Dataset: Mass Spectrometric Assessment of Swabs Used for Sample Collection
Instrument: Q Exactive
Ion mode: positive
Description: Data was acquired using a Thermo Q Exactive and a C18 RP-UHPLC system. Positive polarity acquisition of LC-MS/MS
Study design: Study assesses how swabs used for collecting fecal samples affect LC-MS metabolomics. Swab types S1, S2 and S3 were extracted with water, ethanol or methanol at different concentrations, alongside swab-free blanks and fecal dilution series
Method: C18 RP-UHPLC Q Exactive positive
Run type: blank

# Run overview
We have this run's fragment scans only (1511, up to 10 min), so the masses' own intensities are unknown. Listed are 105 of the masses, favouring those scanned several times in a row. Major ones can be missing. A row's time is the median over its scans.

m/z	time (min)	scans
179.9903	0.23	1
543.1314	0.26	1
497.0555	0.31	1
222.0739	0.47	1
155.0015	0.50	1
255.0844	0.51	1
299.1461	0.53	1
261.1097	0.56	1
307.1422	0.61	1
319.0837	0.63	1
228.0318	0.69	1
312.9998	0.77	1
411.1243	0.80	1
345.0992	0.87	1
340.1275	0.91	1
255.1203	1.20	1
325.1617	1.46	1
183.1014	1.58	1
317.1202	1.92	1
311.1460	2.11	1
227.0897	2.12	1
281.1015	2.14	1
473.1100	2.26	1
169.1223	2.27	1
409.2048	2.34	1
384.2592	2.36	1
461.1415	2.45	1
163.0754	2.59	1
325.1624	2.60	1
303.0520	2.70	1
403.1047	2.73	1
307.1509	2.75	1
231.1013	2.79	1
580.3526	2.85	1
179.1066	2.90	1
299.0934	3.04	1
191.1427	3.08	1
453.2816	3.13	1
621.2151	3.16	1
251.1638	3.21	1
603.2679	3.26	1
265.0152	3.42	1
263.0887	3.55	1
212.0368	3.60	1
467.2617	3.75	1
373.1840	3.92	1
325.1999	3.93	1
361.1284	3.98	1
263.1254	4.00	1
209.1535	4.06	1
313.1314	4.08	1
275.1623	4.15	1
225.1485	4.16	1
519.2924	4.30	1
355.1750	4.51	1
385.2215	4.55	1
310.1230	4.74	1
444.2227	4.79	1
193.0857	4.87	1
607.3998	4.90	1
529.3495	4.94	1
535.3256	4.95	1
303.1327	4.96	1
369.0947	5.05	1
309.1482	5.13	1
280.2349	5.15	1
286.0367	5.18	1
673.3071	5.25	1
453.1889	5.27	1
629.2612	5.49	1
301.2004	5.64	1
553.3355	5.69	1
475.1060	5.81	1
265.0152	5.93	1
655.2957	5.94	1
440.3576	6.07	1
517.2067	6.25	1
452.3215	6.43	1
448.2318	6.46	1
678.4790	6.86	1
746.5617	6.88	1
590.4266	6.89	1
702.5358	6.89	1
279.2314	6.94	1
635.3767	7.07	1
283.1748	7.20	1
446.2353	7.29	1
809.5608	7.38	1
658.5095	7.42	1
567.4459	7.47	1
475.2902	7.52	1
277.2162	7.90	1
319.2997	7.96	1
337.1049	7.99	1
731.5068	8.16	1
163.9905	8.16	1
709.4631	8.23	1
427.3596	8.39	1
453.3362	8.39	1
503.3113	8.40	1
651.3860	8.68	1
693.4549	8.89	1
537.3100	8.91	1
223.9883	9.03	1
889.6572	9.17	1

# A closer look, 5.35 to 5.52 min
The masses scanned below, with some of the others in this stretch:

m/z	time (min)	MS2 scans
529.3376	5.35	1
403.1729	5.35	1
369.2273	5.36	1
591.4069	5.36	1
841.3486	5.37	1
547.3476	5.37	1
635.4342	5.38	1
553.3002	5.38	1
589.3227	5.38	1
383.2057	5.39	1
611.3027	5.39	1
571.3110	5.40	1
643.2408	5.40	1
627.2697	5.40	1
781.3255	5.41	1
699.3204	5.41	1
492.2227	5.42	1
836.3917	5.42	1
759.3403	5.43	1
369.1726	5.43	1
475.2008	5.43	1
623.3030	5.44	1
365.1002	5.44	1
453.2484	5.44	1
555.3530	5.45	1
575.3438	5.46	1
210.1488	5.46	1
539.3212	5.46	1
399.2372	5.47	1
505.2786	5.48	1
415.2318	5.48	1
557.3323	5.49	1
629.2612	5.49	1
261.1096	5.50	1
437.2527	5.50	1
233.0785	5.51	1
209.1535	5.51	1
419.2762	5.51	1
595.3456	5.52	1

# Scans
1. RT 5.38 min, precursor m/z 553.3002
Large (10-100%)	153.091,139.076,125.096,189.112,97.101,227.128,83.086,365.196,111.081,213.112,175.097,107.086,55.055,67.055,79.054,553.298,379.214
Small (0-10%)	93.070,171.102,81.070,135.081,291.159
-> Ion formula probably C29H45O10+. This ion alone may not settle the call. Confidence 0.76.
Peaks: 553.298 = precursor | 379.214 = C21H31O6+ | 365.196 = C20H29O6+ | 291.159 = C17H23O4+ | 227.128 = C12H19O4+ | 213.112 = C11H17O4+ | 189.112 = C9H17O4+ | 175.097 = C8H15O4+ | 171.102 = C9H15O3+ | 153.091 = C9H13O2+ | 139.076 = C8H11O2+ | 135.081 = C9H11O+ | 125.096 = C8H13O+ | 111.081 = C7H11O+ | 107.086 = C8H11+ | 97.101 = C7H13+ | 93.070 = C7H9+ | 83.086 = C6H11+ | 81.070 = C6H9+ | 79.054 = C6H7+ | 67.055 = C5H7+ | 55.055 = C4H7+

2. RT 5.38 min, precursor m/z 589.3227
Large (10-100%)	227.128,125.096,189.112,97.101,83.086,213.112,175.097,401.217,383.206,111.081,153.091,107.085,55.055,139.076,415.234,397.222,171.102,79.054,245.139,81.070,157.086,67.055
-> Ion formula probably C29H49O12+.
Peaks: 415.234 = C21H35O8+ | 401.217 = C20H33O8+ | 397.222 = C21H33O7+ | 383.206 = C20H31O7+ | 245.139 = C12H21O5+ | 227.128 = C12H19O4+ | 213.112 = C11H17O4+ | 189.112 = C9H17O4+ | 175.097 = C8H15O4+ | 171.102 = C9H15O3+ | 157.086 = C8H13O3+ | 153.091 = C9H13O2+ | 139.076 = C8H11O2+ | 125.096 = C8H13O+ | 111.081 = C7H11O+ | 107.085 = C8H11+ | 97.101 = C7H13+ | 83.086 = C6H11+ | 81.070 = C6H9+ | 79.054 = C6H7+ | 67.055 = C5H7+ | 55.055 = C4H7+

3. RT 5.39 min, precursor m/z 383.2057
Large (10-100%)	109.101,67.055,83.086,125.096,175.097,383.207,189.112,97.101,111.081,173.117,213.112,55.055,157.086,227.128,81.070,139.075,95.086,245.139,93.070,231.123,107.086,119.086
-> Candidate ion formulas, none certain: C20H31O7+, score 0.83. If C20H31O7+: fragment formulas: 245.139 C12H21O5+, 231.123 C11H19O5+, 227.128 C12H19O4+, 213.112 C11H17O4+, 189.112 C9H17O4+, 175.097 C8H15O4+, 173.117 C9H17O3+, 157.086 C8H13O3+, 139.075 C8H11O2+, 125.096 C8H13O+, 119.086 C9H11+, 111.081 C7H11O+, 109.101 C8H13+, 107.086 C8H11+, 97.101 C7H13+, 95.086 C7H11+, 93.070 C7H9+, 83.086 C6H11+, 81.070 C6H9+, 67.055 C5H7+, 55.055 C4H7+. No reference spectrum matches.

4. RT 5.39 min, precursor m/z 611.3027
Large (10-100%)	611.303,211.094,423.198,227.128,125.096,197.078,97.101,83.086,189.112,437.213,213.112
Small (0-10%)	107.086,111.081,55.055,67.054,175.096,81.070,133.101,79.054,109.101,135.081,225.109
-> Ion formula probably C29H48NaO12+.
Peaks: 611.303 = precursor | 437.213 = C21H34NaO8+ | 423.198 = C20H32NaO8+ | 227.128 = C12H19O4+ | 225.109 = C10H18NaO4+ | 213.112 = C11H17O4+ | 211.094 = C9H16NaO4+ | 197.078 = C8H14NaO4+ | 189.112 = C9H17O4+ | 175.096 = C8H15O4+ | 135.081 = C9H11O+ | 133.101 = C10H13+ | 125.096 = C8H13O+ | 111.081 = C7H11O+ | 109.101 = C8H13+ | 107.086 = C8H11+ | 97.101 = C7H13+ | 83.086 = C6H11+ | 81.070 = C6H9+ | 79.054 = C6H7+ | 67.054 = C5H7+ | 55.055 = C4H7+

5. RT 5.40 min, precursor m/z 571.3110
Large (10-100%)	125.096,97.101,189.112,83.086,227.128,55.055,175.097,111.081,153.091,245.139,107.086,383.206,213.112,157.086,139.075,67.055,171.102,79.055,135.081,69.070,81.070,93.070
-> Ion C29H47O11+, likely [M+H]+ of C29H46O11; structure open. Confidence 0.76.
Peaks: 383.206 = C20H31O7+ | 245.139 = C12H21O5+ | 227.128 = C12H19O4+ | 213.112 = C11H17O4+ | 189.112 = C9H17O4+ | 175.097 = C8H15O4+ | 171.102 = C9H15O3+ | 157.086 = C8H13O3+ | 153.091 = C9H13O2+ | 139.075 = C8H11O2+ | 135.081 = C9H11O+ | 125.096 = C8H13O+ | 111.081 = C7H11O+ | 107.086 = C8H11+ | 97.101 = C7H13+ | 93.070 = C7H9+ | 83.086 = C6H11+ | 81.070 = C6H9+ | 79.055 = C6H7+ | 69.070 = C5H9+ | 67.055 = C5H7+ | 55.055 = C4H7+

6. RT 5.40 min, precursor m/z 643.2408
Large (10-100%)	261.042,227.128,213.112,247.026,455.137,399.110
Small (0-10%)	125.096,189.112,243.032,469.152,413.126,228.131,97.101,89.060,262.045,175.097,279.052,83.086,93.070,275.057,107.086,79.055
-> Candidate ion formulas, none certain: C30H43O13S+, score 0.72. The first would be C30H42O13S as [M+H]+. If C30H43O13S+: assigned ions: 469.152 C22H29O9S+, 455.137 C21H27O9S+, 413.126 C19H25O8S+, 399.110 C18H23O8S+, 261.042 C10H13O6S+, 247.026 C9H11O6S+, 243.032 C10H11O5S+, 227.128 C12H19O4+, 213.112 C11H17O4+, 189.112 C9H17O4+, 175.097 C8H15O4+, 125.096 C8H13O+, 97.101 C7H13+, 89.060 C4H9O2+. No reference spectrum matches.

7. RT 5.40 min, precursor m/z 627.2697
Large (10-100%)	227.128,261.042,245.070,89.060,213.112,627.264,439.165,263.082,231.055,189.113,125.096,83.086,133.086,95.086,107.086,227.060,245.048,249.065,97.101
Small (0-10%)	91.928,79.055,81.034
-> Ion formula C36H39N2O8+; adduct and structure open. This scan alone may not settle the call. Confidence 0.95.
Peaks: 627.264 = precursor | 439.165 = C27H23N2O4+ | 263.082 = C16H11N2O2+ | 249.065 = C15H9N2O2+ | 227.128 = C12H19O4+ | 213.112 = C11H17O4+ | 189.113 = C9H17O4+ | 125.096 = C8H13O+ | 107.086 = C8H11+ | 97.101 = C7H13+ | 95.086 = C7H11+ | 83.086 = C6H11+ | 81.034 = C5H5O+ | 79.055 = C6H7+

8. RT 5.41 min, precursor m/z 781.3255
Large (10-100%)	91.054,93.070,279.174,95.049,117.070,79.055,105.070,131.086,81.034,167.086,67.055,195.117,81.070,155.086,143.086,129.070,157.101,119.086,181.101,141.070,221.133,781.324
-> Ion C36H54NaO17+, likely [M+Na]+ of C36H54O17; structure open. This ion alone may not settle the call. Confidence 0.73.
Peaks: 781.324 = precursor | 279.174 = C20H23O+ | 221.133 = C17H17+ | 195.117 = C15H15+ | 181.101 = C14H13+ | 167.086 = C13H11+ | 157.101 = C12H13+ | 155.086 = C12H11+ | 143.086 = C11H11+ | 141.070 = C11H9+ | 131.086 = C10H11+ | 129.070 = C10H9+ | 119.086 = C9H11+ | 117.070 = C9H9+ | 105.070 = C8H9+ | 95.049 = C6H7O+ | 93.070 = C7H9+ | 91.054 = C7H7+ | 81.070 = C6H9+ | 81.034 = C5H5O+ | 79.055 = C6H7+ | 67.055 = C5H7+

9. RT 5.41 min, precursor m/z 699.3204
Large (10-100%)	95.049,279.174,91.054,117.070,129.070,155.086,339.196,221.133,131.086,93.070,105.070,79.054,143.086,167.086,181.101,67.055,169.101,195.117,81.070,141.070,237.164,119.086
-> Ion formula probably C34H51O15+. Confidence 0.78.
Peaks: 339.196 = C22H27O3+ | 279.174 = C20H23O+ | 237.164 = C18H21+ | 221.133 = C17H17+ | 195.117 = C15H15+ | 181.101 = C14H13+ | 169.101 = C13H13+ | 167.086 = C13H11+ | 155.086 = C12H11+ | 143.086 = C11H11+ | 141.070 = C11H9+ | 131.086 = C10H11+ | 129.070 = C10H9+ | 119.086 = C9H11+ | 117.070 = C9H9+ | 105.070 = C8H9+ | 95.049 = C6H7O+ | 93.070 = C7H9+ | 91.054 = C7H7+ | 81.070 = C6H9+ | 79.054 = C6H7+ | 67.055 = C5H7+

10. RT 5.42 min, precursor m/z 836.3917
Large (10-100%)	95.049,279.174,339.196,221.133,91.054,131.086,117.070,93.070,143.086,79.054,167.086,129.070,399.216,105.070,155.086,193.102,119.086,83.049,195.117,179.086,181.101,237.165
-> By mass alone: 155.086 C12H11+, 143.086 C11H11+, 131.086 C10H11+, 129.070 C10H9+, 119.086 C9H11+, 117.070 C9H9+, 105.070 C8H9+, 95.049 C6H7O+, 93.070 C7H9+, 91.054 C7H7+, 83.049 C5H7O+, 79.054 C6H7+. Often a marker: 91.054 (benzyl or tropylium); isomers are possible. No confident formula. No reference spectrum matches.

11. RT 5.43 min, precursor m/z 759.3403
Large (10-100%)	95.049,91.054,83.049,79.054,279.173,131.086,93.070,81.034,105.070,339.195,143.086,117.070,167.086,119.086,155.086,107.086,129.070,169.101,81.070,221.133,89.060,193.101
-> By mass alone: 169.101 C13H13+, 155.086 C12H11+, 143.086 C11H11+, 131.086 C10H11+, 129.070 C10H9+, 119.086 C9H11+, 117.070 C9H9+, 107.086 C8H11+, 105.070 C8H9+, 95.049 C6H7O+, 93.070 C7H9+, 91.054 C7H7+, 89.060 C4H9O2+, 83.049 C5H7O+, 81.070 C6H9+, 81.034 C5H5O+, 79.054 C6H7+. Often a marker: 91.054 (benzyl or tropylium), 89.060 (polyethylene glycol unit); isomers are possible. Candidate ion formulas, none certain: C36H55O17+, score 0.33. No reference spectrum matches.

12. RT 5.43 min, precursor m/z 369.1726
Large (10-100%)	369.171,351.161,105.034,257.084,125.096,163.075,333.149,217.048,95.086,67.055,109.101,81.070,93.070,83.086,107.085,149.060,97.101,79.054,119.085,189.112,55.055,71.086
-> Candidate ion formulas, none certain: C22H26ClN2O+, score 0.51; C19H29O5S+, score 0.48. The first would be C22H25ClN2O as [M+H]+. If C22H26ClN2O+: peaks explained: 351.161 C22H24ClN2+, 257.084 C15H14ClN2+, 125.096 C8H13O+, 119.085 C9H11+, 109.101 C8H13+, 107.085 C8H11+, 105.034 C7H5O+, 97.101 C7H13+, 95.086 C7H11+, 93.070 C7H9+, 83.086 C6H11+, 81.070 C6H9+, 79.054 C6H7+, 71.086 C5H11+, 67.055 C5H7+, 55.055 C4H7+. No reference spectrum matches.

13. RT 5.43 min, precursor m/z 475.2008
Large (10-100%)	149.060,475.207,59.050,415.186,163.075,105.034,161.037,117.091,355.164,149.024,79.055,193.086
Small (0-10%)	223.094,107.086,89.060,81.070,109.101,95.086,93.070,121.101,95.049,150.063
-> By mass alone: 117.091 C6H13O2+, 107.086 C8H11+, 79.055 C6H7+, 59.050 C3H7O+. No confident formula. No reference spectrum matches.

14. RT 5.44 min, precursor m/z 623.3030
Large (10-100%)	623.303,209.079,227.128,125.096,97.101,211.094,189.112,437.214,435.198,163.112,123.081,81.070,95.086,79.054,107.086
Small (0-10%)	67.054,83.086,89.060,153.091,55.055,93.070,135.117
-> Ion formula probably C30H48NaO12+. Confidence 0.58.
Peaks: 623.303 = precursor | 437.214 = C21H34NaO8+ | 435.198 = C21H32NaO8+ | 227.128 = C12H19O4+ | 211.094 = C9H16NaO4+ | 209.079 = C9H14NaO4+ | 189.112 = C9H17O4+ | 163.112 = C11H15O+ | 153.091 = C9H13O2+ | 135.117 = C10H15+ | 125.096 = C8H13O+ | 123.081 = C8H11O+ | 107.086 = C8H11+ | 97.101 = C7H13+ | 95.086 = C7H11+ | 93.070 = C7H9+ | 89.060 = C4H9O2+ | 83.086 = C6H11+ | 81.070 = C6H9+ | 79.054 = C6H7+ | 67.054 = C5H7+ | 55.055 = C4H7+

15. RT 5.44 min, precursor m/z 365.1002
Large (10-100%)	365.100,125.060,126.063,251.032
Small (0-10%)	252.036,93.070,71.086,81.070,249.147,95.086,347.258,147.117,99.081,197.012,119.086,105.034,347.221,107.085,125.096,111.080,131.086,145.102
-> Ion formula probably C19H18NaO6+. This scan alone may not settle the call. Confidence 0.74.
Peaks: 365.100 = precursor | 251.032 = C13H8NaO4+ | 147.117 = C11H15+ | 145.102 = C11H13+ | 131.086 = C10H11+ | 125.096 = C8H13O+ | 125.060 = C7H9O2+ | 119.086 = C9H11+ | 111.080 = C7H11O+ | 107.085 = C8H11+ | 105.034 = C7H5O+ | 99.081 = C6H11O+ | 95.086 = C7H11+ | 93.070 = C7H9+ | 81.070 = C6H9+ | 71.086 = C5H11+

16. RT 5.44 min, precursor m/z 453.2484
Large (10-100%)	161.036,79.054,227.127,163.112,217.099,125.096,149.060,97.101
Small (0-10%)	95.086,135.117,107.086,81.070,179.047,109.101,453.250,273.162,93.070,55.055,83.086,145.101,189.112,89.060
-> Ion formula C24H37O8+; adduct and structure open. This scan alone may not settle the call.

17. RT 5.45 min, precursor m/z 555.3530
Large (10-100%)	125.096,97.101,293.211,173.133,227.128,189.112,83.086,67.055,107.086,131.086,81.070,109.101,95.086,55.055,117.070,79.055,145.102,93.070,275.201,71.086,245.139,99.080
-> Ion formula probably C30H51O9+. Confidence 0.78.
Peaks: 293.211 = C18H29O3+ | 275.201 = C18H27O2+ | 245.139 = C12H21O5+ | 227.128 = C12H19O4+ | 189.112 = C9H17O4+ | 173.133 = C13H17+ | 145.102 = C11H13+ | 131.086 = C10H11+ | 125.096 = C8H13O+ | 117.070 = C9H9+ | 109.101 = C8H13+ | 107.086 = C8H11+ | 99.080 = C6H11O+ | 97.101 = C7H13+ | 95.086 = C7H11+ | 93.070 = C7H9+ | 83.086 = C6H11+ | 81.070 = C6H9+ | 79.055 = C6H7+ | 71.086 = C5H11+ | 67.055 = C5H7+ | 55.055 = C4H7+

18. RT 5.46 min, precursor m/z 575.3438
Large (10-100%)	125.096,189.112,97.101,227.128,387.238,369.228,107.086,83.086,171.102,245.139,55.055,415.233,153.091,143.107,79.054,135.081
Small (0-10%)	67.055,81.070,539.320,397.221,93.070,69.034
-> Ion formula probably C29H51O11+.
Peaks: 539.320 = C29H47O9+ loss of 2 H2O | 415.233 = C21H35O8+ | 397.221 = C21H33O7+ | 387.238 = C20H35O7+ | 369.228 = C20H33O6+ | 245.139 = C12H21O5+ | 227.128 = C12H19O4+ | 189.112 = C9H17O4+ | 171.102 = C9H15O3+ | 153.091 = C9H13O2+ | 143.107 = C8H15O2+ | 135.081 = C9H11O+ | 125.096 = C8H13O+ | 107.086 = C8H11+ | 97.101 = C7H13+ | 93.070 = C7H9+ | 83.086 = C6H11+ | 81.070 = C6H9+ | 79.054 = C6H7+ | 69.034 = C4H5O+ | 67.055 = C5H7+ | 55.055 = C4H7+

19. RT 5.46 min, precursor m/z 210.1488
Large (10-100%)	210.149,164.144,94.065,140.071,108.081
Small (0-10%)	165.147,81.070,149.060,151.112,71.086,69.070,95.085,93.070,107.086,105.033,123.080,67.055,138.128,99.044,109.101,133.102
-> Ion C12H20NO2+, likely [M+H]+ of C12H19NO2; structure open. Confidence 0.95.
Peaks: 210.149 = precursor | 164.144 = C11H18N+ loss of CH2O2 | 140.071 = C7H10NO2+ loss of C5H10 | 108.081 = C7H10N+ | 94.065 = C6H8N+ | 81.070 = C6H9+

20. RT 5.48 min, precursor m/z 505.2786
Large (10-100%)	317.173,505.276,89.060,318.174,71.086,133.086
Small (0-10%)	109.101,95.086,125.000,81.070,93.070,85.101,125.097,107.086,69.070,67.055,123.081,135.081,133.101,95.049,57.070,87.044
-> Ion C26H42NaO8+, likely [M+Na]+ of C26H42O8; structure open. This scan alone may not settle the call. Confidence 0.88.
Peaks: 505.276 = precursor | 317.173 = C17H26NaO4+ | 133.086 = C6H13O3+ | 125.097 = C8H13O+ | 123.081 = C8H11O+ | 109.101 = C8H13+ | 107.086 = C8H11+ | 95.086 = C7H11+ | 93.070 = C7H9+ | 89.060 = C4H9O2+ | 85.101 = C6H13+ | 81.070 = C6H9+ | 71.086 = C5H11+ | 69.070 = C5H9+ | 67.055 = C5H7+

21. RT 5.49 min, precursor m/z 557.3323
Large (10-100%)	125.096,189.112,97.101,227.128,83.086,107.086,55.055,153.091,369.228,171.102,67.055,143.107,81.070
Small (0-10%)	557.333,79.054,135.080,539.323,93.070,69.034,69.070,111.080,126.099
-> Ion formula C29H49O10+; adduct and structure open. Confidence 0.91.
Peaks: 557.333 = precursor | 539.323 = C29H47O9+ loss of H2O | 369.228 = C20H33O6+ | 227.128 = C12H19O4+ | 189.112 = C9H17O4+ | 171.102 = C9H15O3+ | 153.091 = C9H13O2+ | 143.107 = C8H15O2+ | 135.080 = C9H11O+ | 125.096 = C8H13O+ | 111.080 = C7H11O+ | 107.086 = C8H11+ | 97.101 = C7H13+ | 93.070 = C7H9+ | 83.086 = C6H11+ | 81.070 = C6H9+ | 79.054 = C6H7+ | 69.070 = C5H9+ | 69.034 = C4H5O+ | 67.055 = C5H7+ | 55.055 = C4H7+

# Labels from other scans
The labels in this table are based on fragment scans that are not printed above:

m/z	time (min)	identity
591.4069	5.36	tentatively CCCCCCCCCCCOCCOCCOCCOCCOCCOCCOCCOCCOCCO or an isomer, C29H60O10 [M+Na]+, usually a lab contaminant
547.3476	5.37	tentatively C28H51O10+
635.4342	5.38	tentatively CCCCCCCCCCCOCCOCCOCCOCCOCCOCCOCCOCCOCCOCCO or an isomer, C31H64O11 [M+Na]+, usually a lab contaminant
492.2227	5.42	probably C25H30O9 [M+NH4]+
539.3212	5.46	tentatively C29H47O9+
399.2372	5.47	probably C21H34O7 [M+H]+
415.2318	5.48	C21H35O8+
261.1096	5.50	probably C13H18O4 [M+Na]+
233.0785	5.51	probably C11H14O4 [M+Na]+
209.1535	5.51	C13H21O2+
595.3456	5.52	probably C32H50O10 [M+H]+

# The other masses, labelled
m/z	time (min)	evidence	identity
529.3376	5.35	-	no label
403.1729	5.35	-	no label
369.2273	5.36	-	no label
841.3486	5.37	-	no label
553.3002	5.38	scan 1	tentatively C29H45O10+
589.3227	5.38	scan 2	tentatively C29H49O12+
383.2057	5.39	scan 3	no label
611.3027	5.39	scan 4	tentatively C29H48NaO12+
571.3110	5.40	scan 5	probably C29H46O11 [M+H]+
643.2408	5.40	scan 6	no label
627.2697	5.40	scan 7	probably C36H39N2O8+
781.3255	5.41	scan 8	probably C36H54O17 [M+Na]+
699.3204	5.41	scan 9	tentatively C34H51O15+
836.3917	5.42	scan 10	no label
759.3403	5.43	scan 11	no label
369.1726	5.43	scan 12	no label
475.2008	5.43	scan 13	no label
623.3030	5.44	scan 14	tentatively C30H48NaO12+
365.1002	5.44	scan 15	tentatively C19H18NaO6+
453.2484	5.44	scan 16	probably C24H37O8+
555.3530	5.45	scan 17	tentatively C30H51O9+
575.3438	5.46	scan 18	tentatively C29H51O11+
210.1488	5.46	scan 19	probably C12H19NO2 [M+H]+
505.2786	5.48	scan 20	probably C26H42O8 [M+Na]+
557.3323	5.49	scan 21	C29H49O10+
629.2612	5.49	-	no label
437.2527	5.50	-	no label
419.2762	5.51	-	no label